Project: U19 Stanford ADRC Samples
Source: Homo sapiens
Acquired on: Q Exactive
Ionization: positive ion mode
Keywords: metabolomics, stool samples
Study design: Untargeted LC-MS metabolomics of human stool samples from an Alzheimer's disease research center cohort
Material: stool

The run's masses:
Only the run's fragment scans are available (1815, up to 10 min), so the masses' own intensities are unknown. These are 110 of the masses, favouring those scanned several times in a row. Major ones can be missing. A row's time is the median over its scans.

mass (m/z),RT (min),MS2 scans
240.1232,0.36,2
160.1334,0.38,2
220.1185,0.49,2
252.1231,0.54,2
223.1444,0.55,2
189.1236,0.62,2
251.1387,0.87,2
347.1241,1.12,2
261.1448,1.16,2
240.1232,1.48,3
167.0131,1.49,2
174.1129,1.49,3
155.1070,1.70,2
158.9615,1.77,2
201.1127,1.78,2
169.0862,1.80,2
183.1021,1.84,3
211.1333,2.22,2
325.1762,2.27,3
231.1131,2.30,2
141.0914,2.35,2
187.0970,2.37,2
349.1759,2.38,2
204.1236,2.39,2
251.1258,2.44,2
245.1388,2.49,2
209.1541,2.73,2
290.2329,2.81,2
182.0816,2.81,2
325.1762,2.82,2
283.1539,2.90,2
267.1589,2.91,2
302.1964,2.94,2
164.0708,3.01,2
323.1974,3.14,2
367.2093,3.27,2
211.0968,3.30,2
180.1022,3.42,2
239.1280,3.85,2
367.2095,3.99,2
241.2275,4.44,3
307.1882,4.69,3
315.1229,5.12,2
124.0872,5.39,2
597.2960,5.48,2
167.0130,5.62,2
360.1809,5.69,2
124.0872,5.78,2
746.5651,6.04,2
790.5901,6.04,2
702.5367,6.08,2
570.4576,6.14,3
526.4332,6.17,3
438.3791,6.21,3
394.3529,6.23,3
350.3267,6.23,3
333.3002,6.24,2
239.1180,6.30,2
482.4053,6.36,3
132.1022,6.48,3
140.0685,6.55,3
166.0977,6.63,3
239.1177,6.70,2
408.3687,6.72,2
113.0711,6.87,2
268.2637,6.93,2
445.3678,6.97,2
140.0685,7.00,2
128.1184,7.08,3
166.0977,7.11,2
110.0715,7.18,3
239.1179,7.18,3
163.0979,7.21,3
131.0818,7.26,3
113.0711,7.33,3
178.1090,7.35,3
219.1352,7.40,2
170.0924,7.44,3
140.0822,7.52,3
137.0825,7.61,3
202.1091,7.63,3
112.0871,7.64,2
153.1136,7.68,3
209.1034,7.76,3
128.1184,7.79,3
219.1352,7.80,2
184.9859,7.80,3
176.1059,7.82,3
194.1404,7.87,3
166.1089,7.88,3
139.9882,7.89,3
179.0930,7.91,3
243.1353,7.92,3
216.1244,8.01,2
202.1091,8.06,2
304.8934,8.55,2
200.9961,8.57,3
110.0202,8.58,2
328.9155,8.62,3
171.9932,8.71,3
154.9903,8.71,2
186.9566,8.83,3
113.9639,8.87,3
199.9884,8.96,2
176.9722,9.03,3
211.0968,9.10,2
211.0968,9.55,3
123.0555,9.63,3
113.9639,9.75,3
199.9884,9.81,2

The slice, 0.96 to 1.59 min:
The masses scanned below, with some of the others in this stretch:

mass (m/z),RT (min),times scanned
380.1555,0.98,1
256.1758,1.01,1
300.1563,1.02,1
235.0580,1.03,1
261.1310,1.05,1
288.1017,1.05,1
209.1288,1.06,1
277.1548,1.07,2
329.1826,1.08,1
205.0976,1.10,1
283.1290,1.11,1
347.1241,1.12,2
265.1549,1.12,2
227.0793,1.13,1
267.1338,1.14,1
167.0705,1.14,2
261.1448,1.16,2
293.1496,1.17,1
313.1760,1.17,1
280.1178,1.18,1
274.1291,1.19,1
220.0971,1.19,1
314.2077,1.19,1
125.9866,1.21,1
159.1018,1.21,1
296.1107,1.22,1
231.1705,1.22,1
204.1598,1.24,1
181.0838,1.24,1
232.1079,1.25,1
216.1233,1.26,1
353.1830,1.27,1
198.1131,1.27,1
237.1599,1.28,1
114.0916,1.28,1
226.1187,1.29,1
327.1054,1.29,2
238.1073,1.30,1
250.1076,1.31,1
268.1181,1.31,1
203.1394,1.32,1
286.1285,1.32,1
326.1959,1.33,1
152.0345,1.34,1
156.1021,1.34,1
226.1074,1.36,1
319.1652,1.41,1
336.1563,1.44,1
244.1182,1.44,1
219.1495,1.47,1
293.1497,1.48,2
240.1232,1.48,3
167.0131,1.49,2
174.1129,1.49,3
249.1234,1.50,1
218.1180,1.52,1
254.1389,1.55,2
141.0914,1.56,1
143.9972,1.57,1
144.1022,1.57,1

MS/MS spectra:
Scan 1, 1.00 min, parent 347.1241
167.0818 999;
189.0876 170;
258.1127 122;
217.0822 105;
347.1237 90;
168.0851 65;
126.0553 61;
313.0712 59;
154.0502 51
Likely formula C17H18N2O6 ([M+H]+, ion C17H19N2O6+).
Peak assignments: 347.1237: C17H19N2O6+ (precursor); 258.1127: C15H16NO3+ loss of C2H3NO3; 217.0822: C8H13N2O5+; 189.0876: C7H13N2O4+; 167.0818: C8H11N2O2+; 154.0502: C7H8NO3+; 126.0553: C6H8NO2+

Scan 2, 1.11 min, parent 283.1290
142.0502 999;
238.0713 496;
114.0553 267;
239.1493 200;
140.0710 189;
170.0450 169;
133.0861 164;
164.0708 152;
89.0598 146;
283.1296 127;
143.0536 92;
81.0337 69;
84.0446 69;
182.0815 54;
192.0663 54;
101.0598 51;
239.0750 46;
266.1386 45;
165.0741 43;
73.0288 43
Ion formula C13H19N2O5+; adduct and structure open.
Peak assignments: 283.1296: C13H19N2O5+ (precursor); 238.0713: C11H12NO5+ loss of C2H7N; 192.0663: C10H10NO3+ loss of C3H9NO2; 182.0815: C9H12NO3+; 170.0450: C7H8NO4+; 164.0708: C9H10NO2+; 142.0502: C6H8NO3+; 140.0710: C7H10NO2+; 133.0861: C6H13O3+; 114.0553: C5H8NO2+; 101.0598: C5H9O2+; 89.0598: C4H9O2+; 84.0446: C4H6NO+; 81.0337: C5H5O+; 73.0288: C3H5O2+

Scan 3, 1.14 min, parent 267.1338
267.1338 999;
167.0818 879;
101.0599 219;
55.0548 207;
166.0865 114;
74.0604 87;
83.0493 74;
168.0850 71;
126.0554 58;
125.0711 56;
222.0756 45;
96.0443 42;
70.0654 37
Tentative composition C13H19N2O4+.
Peak assignments: 267.1338: C13H19N2O4+ (precursor); 222.0756: C11H12NO4+ loss of C2H7N; 167.0818: C8H11N2O2+; 166.0865: C9H12NO2+; 126.0554: C6H8NO2+; 125.0711: C6H9N2O+; 101.0599: C5H9O2+; 96.0443: C5H6NO+; 83.0493: C5H7O+; 74.0604: C3H8NO+; 70.0654: C4H8N+; 55.0548: C4H7+

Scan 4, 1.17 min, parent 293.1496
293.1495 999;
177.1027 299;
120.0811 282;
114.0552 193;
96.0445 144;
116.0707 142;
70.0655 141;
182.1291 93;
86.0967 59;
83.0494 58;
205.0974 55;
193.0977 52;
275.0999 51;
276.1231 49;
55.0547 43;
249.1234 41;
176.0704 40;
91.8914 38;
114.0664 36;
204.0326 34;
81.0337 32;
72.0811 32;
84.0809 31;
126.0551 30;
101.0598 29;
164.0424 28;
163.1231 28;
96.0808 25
Tentative composition C15H21N2O4+.
Peak assignments: 293.1495: C15H21N2O4+ (precursor); 276.1231: C15H18NO4+ loss of NH3; 249.1234: C13H17N2O3+ loss of C2H4O; 205.0974: C11H13N2O2+ loss of C4H8O2; 193.0977: C10H13N2O2+; 177.1027: C10H13N2O+; 176.0704: C10H10NO2+; 163.1231: C10H15N2+; 126.0551: C6H8NO2+; 120.0811: C8H10N+; 116.0707: C5H10NO2+; 114.0552: C5H8NO2+; 101.0598: C5H9O2+; 96.0808: C6H10N+; 96.0445: C5H6NO+; 86.0967: C5H12N+; 84.0809: C5H10N+; 83.0494: C5H7O+; 81.0337: C5H5O+; 72.0811: C4H10N+; 70.0655: C4H8N+; 55.0547: C4H7+

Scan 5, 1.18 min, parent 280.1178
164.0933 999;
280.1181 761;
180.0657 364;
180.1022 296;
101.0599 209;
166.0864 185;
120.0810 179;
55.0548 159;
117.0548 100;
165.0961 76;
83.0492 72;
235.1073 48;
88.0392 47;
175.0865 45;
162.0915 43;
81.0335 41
Tentative composition C14H18NO5+. A better scan would help confirm this.
Peak assignments: 280.1181: C14H18NO5+ (precursor); 180.1022: C10H14NO2+; 180.0657: C9H10NO3+; 166.0864: C9H12NO2+; 162.0915: C10H12NO+; 120.0810: C8H10N+; 117.0548: C5H9O3+; 101.0599: C5H9O2+; 88.0392: C3H6NO2+; 83.0492: C5H7O+; 81.0335: C5H5O+; 55.0548: C4H7+

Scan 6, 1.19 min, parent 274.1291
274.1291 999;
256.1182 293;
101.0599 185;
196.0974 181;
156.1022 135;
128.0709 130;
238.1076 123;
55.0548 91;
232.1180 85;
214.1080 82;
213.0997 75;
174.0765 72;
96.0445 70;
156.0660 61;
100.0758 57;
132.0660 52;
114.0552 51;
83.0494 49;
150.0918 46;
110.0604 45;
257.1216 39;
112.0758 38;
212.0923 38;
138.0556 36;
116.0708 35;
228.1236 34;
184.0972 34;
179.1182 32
Ion formula C12H20NO6+; adduct and structure open.
Peak assignments: 274.1291: C12H20NO6+ (precursor); 256.1182: C12H18NO5+ loss of H2O; 238.1076: C12H16NO4+ loss of 2 H2O; 232.1180: C10H18NO5+ loss of C2H2O; 228.1236: C11H18NO4+ loss of CH2O2; 214.1080: C10H16NO4+ loss of C2H4O2; 213.0997: C10H15NO4+•; 212.0923: C10H14NO4+ loss of C2H6O2; 196.0974: C10H14NO3+ loss of C2H6O3; 184.0972: C9H14NO3+ loss of C3H6O3; 174.0765: C7H12NO4+; 156.1022: C8H14NO2+; 156.0660: C7H10NO3+; 150.0918: C9H12NO+; 138.0556: C7H8NO2+; 132.0660: C5H10NO3+; 128.0709: C6H10NO2+; 116.0708: C5H10NO2+; 114.0552: C5H8NO2+; 112.0758: C6H10NO+; 110.0604: C6H8NO+; 101.0599: C5H9O2+; 100.0758: C5H10NO+; 96.0445: C5H6NO+; 83.0494: C5H7O+; 55.0548: C4H7+

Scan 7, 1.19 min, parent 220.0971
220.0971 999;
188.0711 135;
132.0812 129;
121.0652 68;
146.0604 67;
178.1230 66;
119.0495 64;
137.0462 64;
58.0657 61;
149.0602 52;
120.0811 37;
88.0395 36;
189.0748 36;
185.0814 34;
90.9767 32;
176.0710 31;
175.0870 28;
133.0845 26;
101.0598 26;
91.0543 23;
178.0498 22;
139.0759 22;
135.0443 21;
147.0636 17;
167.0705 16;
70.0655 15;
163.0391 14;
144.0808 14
Ion formula C12H14NO3+; adduct and structure open.
Peak assignments: 220.0971: C12H14NO3+ (precursor); 188.0711: C11H10NO2+ loss of CH4O; 178.0498: C9H8NO3+ loss of C3H6; 176.0710: C10H10NO2+ loss of C2H4O; 167.0705: C9H11O3+ loss of C3H3N; 163.0391: C9H7O3+ loss of C3H7N; 149.0602: C9H9O2+ loss of C3H5NO; 146.0604: C9H8NO+ loss of C3H6O2; 144.0808: C10H10N+ loss of C2H4O3; 139.0759: C8H11O2+ loss of C4H3NO; 135.0443: C8H7O2+ loss of C4H7NO; 132.0812: C9H10N+ loss of C3H4O3; 121.0652: C8H9O+ loss of C4H5NO2; 120.0811: C8H10N+; 119.0495: C8H7O+; 101.0598: C5H9O2+; 91.0543: C7H7+; 88.0395: C3H6NO2+; 70.0655: C4H8N+; 58.0657: C3H8N+

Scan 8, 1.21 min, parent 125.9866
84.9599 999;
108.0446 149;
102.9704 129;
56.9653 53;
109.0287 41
Likely calcium adduct ion: CaC3H4NO2+.

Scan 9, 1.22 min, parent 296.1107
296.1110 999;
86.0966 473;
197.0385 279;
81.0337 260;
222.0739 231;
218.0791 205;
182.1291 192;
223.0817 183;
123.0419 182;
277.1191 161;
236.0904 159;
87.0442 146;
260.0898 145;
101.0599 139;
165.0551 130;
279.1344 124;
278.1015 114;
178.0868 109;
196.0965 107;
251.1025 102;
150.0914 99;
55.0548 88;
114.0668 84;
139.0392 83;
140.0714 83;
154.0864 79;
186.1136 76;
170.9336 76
Ion formula C12H19NNaO6+; adduct and structure open. This ion alone may not settle the call.
Peak assignments: 296.1110: C12H19NNaO6+ (precursor); 278.1015: C12H17NNaO5+ loss of H2O; 236.0904: C10H15NNaO4+ loss of C2H4O2; 222.0739: C9H13NNaO4+ loss of C3H6O2; 218.0791: C10H13NNaO3+ loss of C2H6O3; 196.0965: C10H14NO3+; 186.1136: C9H16NO3+; 178.0868: C10H12NO2+; 165.0551: C9H9O3+; 154.0864: C8H12NO2+; 150.0914: C9H12NO+; 140.0714: C7H10NO2+; 139.0392: C7H7O3+; 123.0419: C5H8NaO2+; 101.0599: C5H9O2+; 87.0442: C4H7O2+; 86.0966: C5H12N+; 81.0337: C5H5O+; 55.0548: C4H7+

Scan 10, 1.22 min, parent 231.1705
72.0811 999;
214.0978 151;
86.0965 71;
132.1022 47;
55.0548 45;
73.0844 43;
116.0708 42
Likely formula C11H22N2O3 ([M+H]+, ion C11H23N2O3+). Class: Carboxylic acids and derivatives.
Peak assignments: 132.1022: C6H14NO2+ loss of C5H9NO; 116.0708: C5H10NO2+; 86.0965: C5H12N+; 72.0811: C4H10N+; 55.0548: C4H7+
Chance of each structure for C11H22N2O3 [M+H]+: Valylleucine, CC(C)CC(NC(=O)C(N)C(C)C)C(=O)O: 0.08; ValylIsoleucine, CCC(C)C(NC(=O)C(N)C(C)C)C(=O)O: 0.05; other: 0.87

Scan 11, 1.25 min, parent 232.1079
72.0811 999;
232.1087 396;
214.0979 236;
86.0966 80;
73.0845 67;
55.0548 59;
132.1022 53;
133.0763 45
Tentative composition C12H14N3O2+.
Peak assignments: 232.1087: C12H14N3O2+ (precursor); 214.0979: C12H12N3O+ loss of H2O; 133.0763: C8H9N2+ loss of C4H5NO2; 72.0811: C4H10N+; 55.0548: C4H7+

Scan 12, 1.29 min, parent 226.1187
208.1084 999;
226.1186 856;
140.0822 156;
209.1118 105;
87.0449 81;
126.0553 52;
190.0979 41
Likely formula C10H15N3O3 ([M+H]+, ion C10H16N3O3+).
Peak assignments: 226.1186: C10H16N3O3+ (precursor); 208.1084: C10H14N3O2+ loss of H2O; 190.0979: C10H12N3O+ loss of 2 H2O; 140.0822: C6H10N3O+ loss of C4H6O2; 126.0553: C6H8NO2+; 87.0449: C4H7O2+
Chance of each structure for C10H15N3O3 [M+H]+: O=C(O)CCCn1nc2n(c1=O)CCCC2: 0.07; 4-[(4-methoxy-6-methylpyrimidin-2-yl)amino]butanoic acid, COc1cc(C)nc(NCCCC(=O)O)n1: 0.07; other: 0.86

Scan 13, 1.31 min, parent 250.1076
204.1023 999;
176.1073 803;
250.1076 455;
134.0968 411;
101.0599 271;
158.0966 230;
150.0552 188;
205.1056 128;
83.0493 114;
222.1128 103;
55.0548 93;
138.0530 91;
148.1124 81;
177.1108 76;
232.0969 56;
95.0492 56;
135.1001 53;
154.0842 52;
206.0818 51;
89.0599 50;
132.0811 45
Ion formula C13H16NO4+; adduct and structure open.
Peak assignments: 250.1076: C13H16NO4+ (precursor); 232.0969: C13H14NO3+ loss of H2O; 222.1128: C12H16NO3+ loss of CO; 206.0818: C11H12NO3+ loss of C2H4O; 204.1023: C12H14NO2+ loss of CH2O2; 176.1073: C11H14NO+ loss of C2H2O3; 158.0966: C11H12N+ loss of C2H4O4; 150.0552: C8H8NO2+; 148.1124: C10H14N+; 134.0968: C9H12N+; 132.0811: C9H10N+; 101.0599: C5H9O2+; 95.0492: C6H7O+; 89.0599: C4H9O2+; 83.0493: C5H7O+; 55.0548: C4H7+

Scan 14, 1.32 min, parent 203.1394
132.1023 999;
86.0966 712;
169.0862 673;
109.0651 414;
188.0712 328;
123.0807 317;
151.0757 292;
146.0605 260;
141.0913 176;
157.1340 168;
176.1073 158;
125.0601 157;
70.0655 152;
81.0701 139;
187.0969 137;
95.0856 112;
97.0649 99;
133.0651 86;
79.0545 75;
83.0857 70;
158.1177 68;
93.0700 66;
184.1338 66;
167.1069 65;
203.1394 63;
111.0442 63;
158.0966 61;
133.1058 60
Likely formula C9H18N2O3 ([M+H]+, ion C9H19N2O3+). Class: Carboxylic acids and derivatives. A better scan would help confirm this.
Peak assignments: 203.1394: C9H19N2O3+ (precursor); 158.1177: C8H16NO2+ loss of CH3NO; 157.1340: C8H17N2O+ loss of CH2O2; 141.0913: C8H13O2+ loss of CH6N2O; 132.1023: C6H14NO2+ loss of C3H5NO; 125.0601: C7H9O2+; 123.0807: C8H11O+; 111.0442: C6H7O2+; 109.0651: C7H9O+; 97.0649: C6H9O+; 95.0856: C7H11+; 93.0700: C7H9+; 86.0966: C5H12N+; 83.0857: C6H11+; 81.0701: C6H9+; 79.0545: C6H7+; 70.0655: C4H8N+
Chance of each structure for C9H18N2O3 [M+H]+: Ala-Leu, CC(C)CC(NC(=O)C(C)N)C(=O)O: 0.31; Ala-Ile, CCC(C)C(NC(=O)C(C)N)C(=O)O: 0.12; H-Beta-Ala-Leu-OH, CC(C)CC(NC(=O)CCN)C(=O)O: 0.04; other: 0.53

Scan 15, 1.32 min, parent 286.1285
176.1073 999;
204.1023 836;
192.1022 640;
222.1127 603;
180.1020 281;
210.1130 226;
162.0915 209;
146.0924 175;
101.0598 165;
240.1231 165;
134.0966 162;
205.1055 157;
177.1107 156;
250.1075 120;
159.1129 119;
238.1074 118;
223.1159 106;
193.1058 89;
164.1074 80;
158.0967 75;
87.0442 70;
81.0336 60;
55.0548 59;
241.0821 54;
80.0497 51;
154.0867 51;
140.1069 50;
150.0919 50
Likely formula C13H19NO6 ([M+H]+, ion C13H20NO6+).
Peak assignments: 250.1075: C13H16NO4+ loss of 2 H2O; 240.1231: C12H18NO4+ loss of CH2O2; 238.1074: C12H16NO4+ loss of CH4O2; 222.1127: C12H16NO3+ loss of CH2O2 + H2O; 210.1130: C11H16NO3+ loss of C2H4O3; 204.1023: C12H14NO2+; 192.1022: C11H14NO2+ loss of C2H6O4; 180.1020: C10H14NO2+; 176.1073: C11H14NO+; 164.1074: C10H14NO+; 162.0915: C10H12NO+; 158.0967: C11H12N+; 154.0867: C8H12NO2+; 150.0919: C9H12NO+; 140.1069: C8H14NO+; 134.0966: C9H12N+; 101.0598: C5H9O2+; 87.0442: C4H7O2+; 81.0336: C5H5O+; 80.0497: C5H6N+; 55.0548: C4H7+

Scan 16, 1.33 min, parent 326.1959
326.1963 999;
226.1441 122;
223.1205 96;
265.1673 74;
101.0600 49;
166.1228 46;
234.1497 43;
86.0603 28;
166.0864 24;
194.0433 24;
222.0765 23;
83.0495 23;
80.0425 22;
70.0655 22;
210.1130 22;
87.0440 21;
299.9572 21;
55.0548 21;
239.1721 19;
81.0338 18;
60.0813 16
Candidate ion formulas, none certain: C17H28NO5+, score 0.59. Assuming C17H28NO5+: assigned product ions: 234.1497 C14H20NO2+, 226.1441 C12H20NO3+, 210.1130 C11H16NO3+, 166.1228 C10H16NO+, 166.0864 C9H12NO2+, 101.0600 C5H9O2+, 87.0440 C4H7O2+, 86.0603 C4H8NO+, 83.0495 C5H7O+, 81.0338 C5H5O+, 70.0655 C4H8N+, 60.0813 C3H10N+, 55.0548 C4H7+.

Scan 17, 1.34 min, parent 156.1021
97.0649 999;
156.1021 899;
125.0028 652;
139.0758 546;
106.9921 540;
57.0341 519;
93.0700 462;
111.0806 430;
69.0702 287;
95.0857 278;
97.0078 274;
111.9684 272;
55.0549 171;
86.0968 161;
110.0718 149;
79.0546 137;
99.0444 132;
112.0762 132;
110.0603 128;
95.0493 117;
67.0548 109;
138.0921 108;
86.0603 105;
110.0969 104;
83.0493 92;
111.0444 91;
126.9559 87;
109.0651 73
Likely formula C8H13NO2 ([M+H]+, ion C8H14NO2+).
Peak assignments: 156.1021: C8H14NO2+ (precursor); 139.0758: C8H11O2+ loss of NH3; 138.0921: C8H12NO+ loss of H2O; 112.0762: C6H10NO+ loss of C2H4O; 111.0806: C7H11O+ loss of CH3NO; 111.0444: C6H7O2+ loss of C2H7N; 110.0969: C7H12N+ loss of CH2O2; 110.0603: C6H8NO+ loss of C2H6O; 109.0651: C7H9O+ loss of CH5NO; 99.0444: C5H7O2+ loss of C3H7N; 97.0649: C6H9O+ loss of C2H5NO; 95.0857: C7H11+ loss of CH3NO2; 95.0493: C6H7O+ loss of C2H7NO; 93.0700: C7H9+ loss of CH5NO2; 86.0968: C5H12N+ loss of C3H2O2; 86.0603: C4H8NO+ loss of C4H6O; 83.0493: C5H7O+ loss of C3H7NO; 79.0546: C6H7+ loss of C2H7NO2; 69.0702: C5H9+ loss of C3H5NO2; 67.0548: C5H7+ loss of C3H7NO2; 57.0341: C3H5O+ loss of C5H9NO; 55.0549: C4H7+

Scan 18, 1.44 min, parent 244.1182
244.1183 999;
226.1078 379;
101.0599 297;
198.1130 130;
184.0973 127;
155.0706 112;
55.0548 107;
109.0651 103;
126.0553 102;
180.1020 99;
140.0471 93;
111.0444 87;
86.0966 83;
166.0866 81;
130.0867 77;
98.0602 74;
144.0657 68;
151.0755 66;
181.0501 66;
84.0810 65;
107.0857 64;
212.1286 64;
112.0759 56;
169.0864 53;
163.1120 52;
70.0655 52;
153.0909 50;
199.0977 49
Ion formula C11H18NO5+; adduct and structure open.
Peak assignments: 244.1183: C11H18NO5+ (precursor); 226.1078: C11H16NO4+ loss of H2O; 199.0977: C10H15O4+ loss of CH3NO; 198.1130: C10H16NO3+ loss of CH2O2; 184.0973: C9H14NO3+ loss of C2H4O2; 181.0501: C9H9O4+; 180.1020: C10H14NO2+ loss of CH2O2 + H2O; 169.0864: C9H13O3+ loss of C2H5NO2; 166.0866: C9H12NO2+ loss of C2H6O3; 155.0706: C8H11O3+ loss of C3H7NO2; 153.0909: C9H13O2+ loss of C2H5NO3; 151.0755: C9H11O2+ loss of C2H7NO3; 144.0657: C6H10NO3+; 140.0471: C7H8O3+•; 130.0867: C6H12NO2+; 126.0553: C6H8NO2+; 112.0759: C6H10NO+; 111.0444: C6H7O2+; 109.0651: C7H9O+; 107.0857: C8H11+; 101.0599: C5H9O2+; 98.0602: C5H8NO+; 86.0966: C5H12N+; 84.0810: C5H10N+; 70.0655: C4H8N+; 55.0548: C4H7+
Chance of each structure for C11H17NO5 [M+H]+: CC(C)C(NC(=O)CC=CCC(=O)O)C(=O)O (in silico): 0.07; 2-(cyclobutanecarbonylamino)hexanedioic acid, O=C(O)CCCC(NC(=O)C1CCC1)C(=O)O: 0.05; other: 0.88

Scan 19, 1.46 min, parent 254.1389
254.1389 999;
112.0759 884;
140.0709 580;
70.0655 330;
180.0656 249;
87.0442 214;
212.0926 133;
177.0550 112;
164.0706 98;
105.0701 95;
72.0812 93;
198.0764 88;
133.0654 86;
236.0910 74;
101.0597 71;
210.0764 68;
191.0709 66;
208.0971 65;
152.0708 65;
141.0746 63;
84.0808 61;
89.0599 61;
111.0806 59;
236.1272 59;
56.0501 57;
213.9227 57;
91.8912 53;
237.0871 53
Likely formula C13H19NO4 ([M+H]+, ion C13H20NO4+).
Peak assignments: 254.1389: C13H20NO4+ (precursor); 212.0926: C10H14NO4+ loss of C3H6; 210.0764: C10H12NO4+ loss of C3H8; 208.0971: C11H14NO3+ loss of C2H6O; 198.0764: C9H12NO4+ loss of C4H8; 191.0709: C11H11O3+; 180.0656: C9H10NO3+ loss of C4H10O; 177.0550: C10H9O3+; 164.0706: C9H10NO2+ loss of C4H10O2; 152.0708: C8H10NO2+; 140.0709: C7H10NO2+; 133.0654: C9H9O+; 112.0759: C6H10NO+; 111.0806: C7H11O+; 105.0701: C8H9+; 101.0597: C5H9O2+; 89.0599: C4H9O2+; 87.0442: C4H7O2+; 84.0808: C5H10N+; 72.0812: C4H10N+; 70.0655: C4H8N+; 56.0501: C3H6N+
Chance of each structure for C13H19NO4 [M+H]+: Hantzsch ester, CCOC(=O)C1=C(C)NC(C)=C(C(=O)OCC)C1: 0.14; 1-(2-cyclohexyl-2-oxoacetyl)pyrrolidine-2-carboxylic acid, O=C(C(=O)N1CCCC1C(=O)O)C1CCCCC1: 0.04; Cladosporiumin D, CC(C)=C1NC(=O)C(O)(CC=CCC(C)O)C1=O: 0.03; Cladosporiumin N, CC(O)CC=CC(O)=C1C(=O)NC(C(C)C)C1=O: 0.03; other: 0.76

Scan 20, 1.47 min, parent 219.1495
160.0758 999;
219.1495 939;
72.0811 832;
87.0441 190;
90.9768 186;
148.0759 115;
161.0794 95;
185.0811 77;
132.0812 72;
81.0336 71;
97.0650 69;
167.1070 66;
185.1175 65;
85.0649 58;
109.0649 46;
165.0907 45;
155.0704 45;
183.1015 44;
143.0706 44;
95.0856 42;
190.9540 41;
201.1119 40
Likely formula C13H18N2O ([M+H]+, ion C13H19N2O+). Class: Indoles and derivatives.
Peak assignments: 219.1495: C13H19N2O+ (precursor); 160.0758: C10H10NO+ loss of C3H9N; 148.0759: C9H10NO+ loss of C4H9N; 132.0812: C9H10N+ loss of C4H9NO; 109.0649: C7H9O+; 97.0650: C6H9O+; 95.0856: C7H11+; 85.0649: C5H9O+; 81.0336: C5H5O+; 72.0811: C4H10N+
Chance of each structure for C13H18N2O [M+H]+: N-despropyl ropinirole, CCCNCCc1cccc2c1CC(=O)N2: 0.13; other: 0.87

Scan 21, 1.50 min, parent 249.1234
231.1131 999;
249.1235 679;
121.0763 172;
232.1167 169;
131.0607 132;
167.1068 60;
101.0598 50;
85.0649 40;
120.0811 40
Tentative composition C13H17N2O3+.
Peak assignments: 249.1235: C13H17N2O3+ (precursor); 231.1131: C13H15N2O2+ loss of H2O; 167.1068: C10H15O2+ loss of C3H2N2O; 131.0607: C8H7N2+; 121.0763: C7H9N2+; 120.0811: C8H10N+; 101.0598: C5H9O2+; 85.0649: C5H9O+

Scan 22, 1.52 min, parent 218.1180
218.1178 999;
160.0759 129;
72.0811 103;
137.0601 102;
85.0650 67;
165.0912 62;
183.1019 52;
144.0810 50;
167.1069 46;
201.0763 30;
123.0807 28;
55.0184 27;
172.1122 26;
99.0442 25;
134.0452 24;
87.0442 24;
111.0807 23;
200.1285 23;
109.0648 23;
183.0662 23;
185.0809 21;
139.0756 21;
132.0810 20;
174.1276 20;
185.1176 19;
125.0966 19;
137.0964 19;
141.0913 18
Ion formula C13H16NO2+; adduct and structure open.
Peak assignments: 218.1178: C13H16NO2+ (precursor); 174.1276: C12H16N+ loss of CO2; 172.1122: C12H14N+ loss of CH2O2; 165.0912: C10H13O2+ loss of C3H3N; 160.0759: C10H10NO+ loss of C3H6O; 144.0810: C10H10N+ loss of C3H6O2; 141.0913: C8H13O2+ loss of C5H3N; 139.0756: C8H11O2+ loss of C5H5N; 137.0964: C9H13O+ loss of C4H3NO; 137.0601: C8H9O2+ loss of C5H7N; 132.0810: C9H10N+ loss of C4H6O2; 125.0966: C8H13O+ loss of C5H3NO; 123.0807: C8H11O+ loss of C5H5NO; 111.0807: C7H11O+; 109.0648: C7H9O+; 99.0442: C5H7O2+; 87.0442: C4H7O2+; 85.0650: C5H9O+; 72.0811: C4H10N+; 55.0184: C3H3O+

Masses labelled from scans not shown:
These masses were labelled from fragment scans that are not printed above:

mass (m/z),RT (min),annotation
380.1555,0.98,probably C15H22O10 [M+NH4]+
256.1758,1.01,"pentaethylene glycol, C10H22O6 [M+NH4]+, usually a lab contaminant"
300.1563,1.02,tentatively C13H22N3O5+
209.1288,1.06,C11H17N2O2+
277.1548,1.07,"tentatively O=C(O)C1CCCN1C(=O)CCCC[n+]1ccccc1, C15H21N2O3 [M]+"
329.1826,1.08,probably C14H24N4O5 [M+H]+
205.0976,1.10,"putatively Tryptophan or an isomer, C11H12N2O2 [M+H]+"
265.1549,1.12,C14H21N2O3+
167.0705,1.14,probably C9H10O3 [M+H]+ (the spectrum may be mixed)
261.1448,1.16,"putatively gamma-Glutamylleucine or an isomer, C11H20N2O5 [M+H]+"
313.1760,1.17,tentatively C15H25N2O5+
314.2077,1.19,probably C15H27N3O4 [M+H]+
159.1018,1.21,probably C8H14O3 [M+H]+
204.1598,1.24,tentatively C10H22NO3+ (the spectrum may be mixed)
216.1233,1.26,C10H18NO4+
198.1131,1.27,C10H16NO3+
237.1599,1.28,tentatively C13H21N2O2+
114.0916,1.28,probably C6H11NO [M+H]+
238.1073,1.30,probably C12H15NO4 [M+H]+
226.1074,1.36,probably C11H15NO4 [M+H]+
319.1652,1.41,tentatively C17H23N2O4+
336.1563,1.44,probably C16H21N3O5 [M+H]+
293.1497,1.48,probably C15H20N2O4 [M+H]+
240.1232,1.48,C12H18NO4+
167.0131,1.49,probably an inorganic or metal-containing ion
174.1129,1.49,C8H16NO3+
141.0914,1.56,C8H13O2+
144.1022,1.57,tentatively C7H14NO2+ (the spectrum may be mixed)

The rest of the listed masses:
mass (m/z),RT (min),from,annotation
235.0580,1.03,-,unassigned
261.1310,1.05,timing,"probably [M+Na]+ of the molecule that gives 256.1758 (pentaethylene glycol), usually a lab contaminant"
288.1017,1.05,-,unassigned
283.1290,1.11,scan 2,C13H19N2O5+
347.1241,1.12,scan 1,probably C17H18N2O6 [M+H]+
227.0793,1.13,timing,probably [M+Na]+ of the molecule that gives 205.0976 (putatively Tryptophan or an isomer)
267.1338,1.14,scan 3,tentatively C13H19N2O4+
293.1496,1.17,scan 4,tentatively C15H21N2O4+
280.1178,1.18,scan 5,tentatively C14H18NO5+
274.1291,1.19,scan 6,C12H20NO6+
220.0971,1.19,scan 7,C12H14NO3+
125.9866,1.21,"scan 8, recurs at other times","probably a calcium adduct ion (perhaps background, or a peak's tail)"
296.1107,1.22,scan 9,probably C12H19NNaO6+
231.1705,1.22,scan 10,probably C11H22N2O3 [M+H]+
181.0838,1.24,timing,probably [M+Na]+ of the molecule that gives 159.1018 (C8H14O3)
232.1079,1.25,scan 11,tentatively C12H14N3O2+
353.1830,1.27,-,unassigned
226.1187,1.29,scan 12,probably C10H15N3O3 [M+H]+
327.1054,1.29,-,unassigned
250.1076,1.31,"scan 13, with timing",probably [M+H-2H2O]+ of the molecule that gives 286.1285 (C13H19NO6)
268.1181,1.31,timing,probably [M+H-H2O]+ of the molecule that gives 286.1285 (C13H19NO6)
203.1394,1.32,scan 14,probably C9H18N2O3 [M+H]+
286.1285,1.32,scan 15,probably C13H19NO6 [M+H]+
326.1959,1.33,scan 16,unassigned
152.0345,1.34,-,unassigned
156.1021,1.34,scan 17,probably C8H13NO2 [M+H]+
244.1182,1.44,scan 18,C11H18NO5+
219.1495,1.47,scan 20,probably C13H18N2O [M+H]+
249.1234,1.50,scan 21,tentatively C13H17N2O3+
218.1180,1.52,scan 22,C13H16NO2+
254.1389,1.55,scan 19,probably C13H19NO4 [M+H]+
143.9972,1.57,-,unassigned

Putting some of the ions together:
- At 1.01 min, 2 masses probably come from one molecule, pentaethylene glycol (C10H22O6), usually a lab contaminant: 256.1758 [M+NH4]+ and 261.1310 [M+Na]+.
- At 1.10 min, 2 masses probably come from one molecule, putatively Tryptophan or an isomer (C11H12N2O2): 205.0976 [M+H]+ and 227.0793 [M+Na]+.
- At 1.21 min, 2 masses probably come from one molecule, C8H14O3: 159.1018 [M+H]+ and 181.0838 [M+Na]+.
- At 1.32 min, 3 masses probably come from one molecule, C13H19NO6: 286.1285 [M+H]+, 268.1181 [M+H-H2O]+ and 250.1076 [M+H-2H2O]+.